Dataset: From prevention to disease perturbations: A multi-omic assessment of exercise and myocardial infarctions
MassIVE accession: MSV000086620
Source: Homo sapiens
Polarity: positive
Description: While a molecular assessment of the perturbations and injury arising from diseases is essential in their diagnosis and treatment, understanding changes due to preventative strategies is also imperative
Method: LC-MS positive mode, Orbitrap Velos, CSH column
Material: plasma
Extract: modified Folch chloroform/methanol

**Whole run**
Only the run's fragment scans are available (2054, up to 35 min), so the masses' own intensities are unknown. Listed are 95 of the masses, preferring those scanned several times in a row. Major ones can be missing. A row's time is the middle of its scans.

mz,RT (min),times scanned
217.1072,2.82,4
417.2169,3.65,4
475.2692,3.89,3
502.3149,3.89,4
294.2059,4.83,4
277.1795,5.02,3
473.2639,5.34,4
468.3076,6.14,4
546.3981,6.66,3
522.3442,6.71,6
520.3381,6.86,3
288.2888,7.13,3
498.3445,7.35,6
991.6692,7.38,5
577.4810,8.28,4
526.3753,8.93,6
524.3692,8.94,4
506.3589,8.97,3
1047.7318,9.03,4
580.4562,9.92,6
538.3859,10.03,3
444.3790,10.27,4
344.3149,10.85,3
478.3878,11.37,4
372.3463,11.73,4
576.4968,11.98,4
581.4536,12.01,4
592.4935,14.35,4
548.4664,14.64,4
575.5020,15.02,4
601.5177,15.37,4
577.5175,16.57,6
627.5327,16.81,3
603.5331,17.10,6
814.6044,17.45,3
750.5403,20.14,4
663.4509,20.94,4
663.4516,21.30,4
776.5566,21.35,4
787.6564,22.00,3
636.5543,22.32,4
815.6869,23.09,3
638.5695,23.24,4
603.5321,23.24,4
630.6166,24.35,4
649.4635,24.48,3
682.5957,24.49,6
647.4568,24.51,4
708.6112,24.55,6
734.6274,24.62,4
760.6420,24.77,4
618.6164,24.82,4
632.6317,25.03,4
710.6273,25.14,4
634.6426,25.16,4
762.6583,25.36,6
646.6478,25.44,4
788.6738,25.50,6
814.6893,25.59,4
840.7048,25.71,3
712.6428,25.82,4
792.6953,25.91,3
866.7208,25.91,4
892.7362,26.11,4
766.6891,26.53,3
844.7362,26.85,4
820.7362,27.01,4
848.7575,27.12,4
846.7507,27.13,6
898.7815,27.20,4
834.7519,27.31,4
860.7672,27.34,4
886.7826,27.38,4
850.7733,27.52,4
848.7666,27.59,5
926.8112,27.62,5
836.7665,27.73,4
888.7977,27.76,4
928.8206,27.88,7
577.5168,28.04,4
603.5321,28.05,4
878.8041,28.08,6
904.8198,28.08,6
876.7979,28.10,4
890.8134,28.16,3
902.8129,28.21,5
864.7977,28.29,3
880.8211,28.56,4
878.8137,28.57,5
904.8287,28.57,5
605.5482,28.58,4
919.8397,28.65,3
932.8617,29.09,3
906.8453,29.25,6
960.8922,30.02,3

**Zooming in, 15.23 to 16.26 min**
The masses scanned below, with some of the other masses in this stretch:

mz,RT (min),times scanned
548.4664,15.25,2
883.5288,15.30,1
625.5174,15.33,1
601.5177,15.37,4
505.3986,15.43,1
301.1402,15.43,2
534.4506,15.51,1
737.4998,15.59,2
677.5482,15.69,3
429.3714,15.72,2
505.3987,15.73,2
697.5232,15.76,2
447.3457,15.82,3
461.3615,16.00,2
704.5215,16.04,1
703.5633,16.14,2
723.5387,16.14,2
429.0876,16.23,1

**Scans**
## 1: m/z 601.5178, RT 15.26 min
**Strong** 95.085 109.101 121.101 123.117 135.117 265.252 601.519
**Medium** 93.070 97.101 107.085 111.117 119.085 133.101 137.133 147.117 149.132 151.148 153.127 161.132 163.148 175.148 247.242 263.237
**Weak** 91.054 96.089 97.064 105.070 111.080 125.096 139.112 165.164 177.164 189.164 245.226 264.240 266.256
C39H69O4+; most likely C39H70O5 as [M+H-H2O]+. No structure assigned. Confidence 0.84.
Assigned peaks: 91.054 C7H7+ | 93.070 C7H9+ | 95.085 C7H11+ | 97.064 C6H9O+ | 97.101 C7H13+ | 105.070 C8H9+ | 107.085 C8H11+ | 109.101 C8H13+ | 111.080 C7H11O+ | 111.117 C8H15+ | 119.085 C9H11+ | 121.101 C9H13+ | 123.117 C9H15+ | 133.101 C10H13+ | 135.117 C10H15+ | 137.133 C10H17+ | 139.112 C9H15O+ | 147.117 C11H15+ | 149.132 C11H17+ | 151.148 C11H19+ | 153.127 C10H17O+ | 161.132 C12H17+ | 163.148 C12H19+ | 165.164 C12H21+ | 175.148 C13H19+ | 177.164 C13H21+ | 189.164 C14H21+ | 245.226 C18H29+ | 247.242 C18H31+ | 263.237 C18H31O+ | 265.252 C18H33O+ | 601.519 C39H69O4+ (precursor)

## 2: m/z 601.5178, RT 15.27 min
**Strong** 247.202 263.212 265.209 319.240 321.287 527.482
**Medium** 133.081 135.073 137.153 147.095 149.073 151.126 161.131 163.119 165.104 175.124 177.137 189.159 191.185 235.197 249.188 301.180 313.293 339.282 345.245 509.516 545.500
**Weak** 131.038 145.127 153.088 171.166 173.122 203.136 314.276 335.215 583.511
Best ion formula, uncertain: C39H69O4+. Much of the strong signal is not assigned to this ion.

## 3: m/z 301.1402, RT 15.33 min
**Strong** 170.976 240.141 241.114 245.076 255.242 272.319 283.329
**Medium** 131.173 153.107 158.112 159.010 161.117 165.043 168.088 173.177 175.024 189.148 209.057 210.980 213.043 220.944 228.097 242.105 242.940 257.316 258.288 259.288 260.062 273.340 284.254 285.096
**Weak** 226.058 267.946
Best ion formula, uncertain: C16H22NaO4+.

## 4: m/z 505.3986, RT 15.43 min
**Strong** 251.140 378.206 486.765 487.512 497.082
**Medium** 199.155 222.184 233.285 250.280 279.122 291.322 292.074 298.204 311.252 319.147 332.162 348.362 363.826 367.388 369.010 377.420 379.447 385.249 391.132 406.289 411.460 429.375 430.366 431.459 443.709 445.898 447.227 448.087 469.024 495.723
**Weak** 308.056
Likely siloxane background ion. A better scan would help confirm this. Confidence 0.93.

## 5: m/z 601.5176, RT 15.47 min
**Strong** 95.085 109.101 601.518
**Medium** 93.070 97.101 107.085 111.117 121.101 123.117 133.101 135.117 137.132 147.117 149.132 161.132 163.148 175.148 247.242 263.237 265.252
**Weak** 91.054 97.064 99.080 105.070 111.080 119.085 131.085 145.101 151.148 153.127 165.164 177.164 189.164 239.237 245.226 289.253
C39H69O4+; most likely C39H70O5 as [M+H-H2O]+. No structure assigned. Confidence 0.83.
Assigned peaks: 91.054 C7H7+ | 93.070 C7H9+ | 95.085 C7H11+ | 97.064 C6H9O+ | 97.101 C7H13+ | 99.080 C6H11O+ | 105.070 C8H9+ | 107.085 C8H11+ | 109.101 C8H13+ | 111.080 C7H11O+ | 111.117 C8H15+ | 119.085 C9H11+ | 121.101 C9H13+ | 123.117 C9H15+ | 131.085 C10H11+ | 133.101 C10H13+ | 135.117 C10H15+ | 137.132 C10H17+ | 145.101 C11H13+ | 147.117 C11H15+ | 149.132 C11H17+ | 151.148 C11H19+ | 153.127 C10H17O+ | 161.132 C12H17+ | 163.148 C12H19+ | 165.164 C12H21+ | 175.148 C13H19+ | 177.164 C13H21+ | 189.164 C14H21+ | 239.237 C16H31O+ | 245.226 C18H29+ | 247.242 C18H31+ | 263.237 C18H31O+ | 265.252 C18H33O+ | 289.253 C20H33O+ | 601.518 C39H69O4+ (precursor)

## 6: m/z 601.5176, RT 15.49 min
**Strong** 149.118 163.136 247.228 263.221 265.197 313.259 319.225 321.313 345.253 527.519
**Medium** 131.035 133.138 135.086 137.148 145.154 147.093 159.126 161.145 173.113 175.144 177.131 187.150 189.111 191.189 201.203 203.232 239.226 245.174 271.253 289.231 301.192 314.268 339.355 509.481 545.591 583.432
Best ion formula, uncertain: C39H69O4+. A better scan would help confirm this.

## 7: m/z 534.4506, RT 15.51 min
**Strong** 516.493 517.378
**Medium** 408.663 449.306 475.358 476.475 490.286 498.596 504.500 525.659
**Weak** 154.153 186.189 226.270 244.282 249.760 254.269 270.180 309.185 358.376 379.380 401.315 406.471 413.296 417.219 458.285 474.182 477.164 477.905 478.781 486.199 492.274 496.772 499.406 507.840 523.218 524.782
Best ion formula, uncertain: C33H60NO4+. A better scan would help confirm this. Much of the strong signal is not assigned to this ion.

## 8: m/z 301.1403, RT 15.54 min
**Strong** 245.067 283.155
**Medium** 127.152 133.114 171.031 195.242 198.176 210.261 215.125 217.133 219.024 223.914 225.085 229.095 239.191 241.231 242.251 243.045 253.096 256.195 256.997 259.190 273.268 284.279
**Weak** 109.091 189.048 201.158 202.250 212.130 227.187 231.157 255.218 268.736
Best ion formula, uncertain: C16H22NaO4+. A better scan would help confirm this.

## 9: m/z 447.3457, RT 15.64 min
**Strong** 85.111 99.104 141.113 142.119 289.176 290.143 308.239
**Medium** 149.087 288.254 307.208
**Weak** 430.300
Best ion formula, uncertain: C28H47O4+. A better scan would help confirm this. Much of the strong signal is not assigned to this ion.

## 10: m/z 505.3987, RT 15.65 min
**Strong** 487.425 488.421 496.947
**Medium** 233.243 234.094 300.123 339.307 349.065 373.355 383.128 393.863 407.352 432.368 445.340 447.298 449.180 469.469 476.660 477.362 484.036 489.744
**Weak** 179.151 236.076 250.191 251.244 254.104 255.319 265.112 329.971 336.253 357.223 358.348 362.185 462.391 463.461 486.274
Likely siloxane background ion. A better scan would help confirm this. Confidence 0.93.

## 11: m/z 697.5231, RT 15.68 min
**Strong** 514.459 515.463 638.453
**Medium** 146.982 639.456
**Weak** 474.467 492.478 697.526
Lipid SM 32:1;O2 (C37H75N2O6P, [M+Na]+); chains and positions are not fixed. Confidence 0.96.
Assigned peaks: 146.982 C2H5NaO4P+ | 638.453 C34H66NNaO6P+ (loss of C3H9N) | 697.526 C37H75N2NaO6P+ (precursor)

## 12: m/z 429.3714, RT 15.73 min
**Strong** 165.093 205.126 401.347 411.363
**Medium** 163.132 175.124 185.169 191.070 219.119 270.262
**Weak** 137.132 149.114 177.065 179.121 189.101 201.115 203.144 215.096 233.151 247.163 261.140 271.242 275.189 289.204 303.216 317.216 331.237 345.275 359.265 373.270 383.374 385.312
Best ion formula, uncertain: C29H49O2+. Much of the strong signal is not assigned to this ion.

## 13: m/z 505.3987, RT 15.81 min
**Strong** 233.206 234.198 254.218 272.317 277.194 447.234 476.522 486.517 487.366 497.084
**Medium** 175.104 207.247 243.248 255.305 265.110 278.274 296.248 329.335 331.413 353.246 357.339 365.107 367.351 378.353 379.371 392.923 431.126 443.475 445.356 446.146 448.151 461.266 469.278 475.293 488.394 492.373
Likely siloxane background ion. A better scan would help confirm this. Confidence 0.93.

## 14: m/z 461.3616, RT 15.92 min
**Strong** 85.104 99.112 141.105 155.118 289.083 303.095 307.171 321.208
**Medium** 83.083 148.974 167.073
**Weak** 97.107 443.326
Ion formula C29H49O4+; adduct and structure open. A better scan would help confirm this. Much of the strong signal is not assigned to this ion.

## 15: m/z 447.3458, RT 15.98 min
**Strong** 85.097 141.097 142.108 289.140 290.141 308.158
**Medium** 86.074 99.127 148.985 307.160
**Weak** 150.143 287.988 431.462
Best ion formula, uncertain: C28H47O4+. A better scan would help confirm this. Much of the strong signal is not assigned to this ion.

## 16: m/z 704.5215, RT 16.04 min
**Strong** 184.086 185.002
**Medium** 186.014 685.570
C38H75NO8P+; most likely C38H74NO8P as [M+H]+. No structure assigned. A better scan would help confirm this. Confidence 0.73.

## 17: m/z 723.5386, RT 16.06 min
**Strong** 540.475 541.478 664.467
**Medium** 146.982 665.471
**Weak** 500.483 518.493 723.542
Lipid SM 34:2;O2 (C39H77N2O6P, [M+Na]+); chains and positions are not fixed. Confidence 0.96.
Assigned peaks: 146.982 C2H5NaO4P+ | 664.467 C36H68NNaO6P+ (loss of C3H9N) | 723.542 C39H77N2NaO6P+ (precursor)

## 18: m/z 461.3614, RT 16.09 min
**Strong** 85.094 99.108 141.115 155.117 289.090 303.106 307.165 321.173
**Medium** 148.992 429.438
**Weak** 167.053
Ion formula C29H49O4+; adduct and structure open. A better scan would help confirm this. Much of the strong signal is not assigned to this ion.

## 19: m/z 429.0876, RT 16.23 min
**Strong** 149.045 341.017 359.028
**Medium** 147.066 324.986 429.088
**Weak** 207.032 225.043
Likely siloxane background ion. Confidence 0.95.

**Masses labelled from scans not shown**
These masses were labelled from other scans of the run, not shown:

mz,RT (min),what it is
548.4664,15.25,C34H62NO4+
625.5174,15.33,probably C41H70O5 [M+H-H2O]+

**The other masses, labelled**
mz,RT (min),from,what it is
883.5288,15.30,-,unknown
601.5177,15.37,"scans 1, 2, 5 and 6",probably C39H70O5 [M+H-H2O]+
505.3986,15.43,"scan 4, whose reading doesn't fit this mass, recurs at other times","unknown (perhaps background, or a peak's tail)"
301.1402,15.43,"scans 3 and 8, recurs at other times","tentatively C16H22NaO4+ (perhaps background, or a peak's tail)"
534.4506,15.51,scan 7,tentatively C33H60NO4+ (the spectrum may be mixed)
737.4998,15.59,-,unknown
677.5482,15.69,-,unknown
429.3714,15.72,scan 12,tentatively C29H49O2+ (the spectrum may be mixed)
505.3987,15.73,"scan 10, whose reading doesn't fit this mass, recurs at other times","unknown (perhaps background, or a peak's tail)"
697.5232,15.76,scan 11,"SM 32:1;O2, C37H75N2O6P [M+Na]+"
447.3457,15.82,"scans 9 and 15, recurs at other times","tentatively C28H47O4+ (the spectrum may be mixed) (perhaps background, or a peak's tail)"
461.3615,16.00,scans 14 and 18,probably C29H49O4+ (the spectrum may be mixed)
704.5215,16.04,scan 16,probably C38H74NO8P [M+H]+
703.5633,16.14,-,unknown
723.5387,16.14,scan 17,"SM 34:2;O2, C39H77N2O6P [M+Na]+"
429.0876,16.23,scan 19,probably a siloxane background ion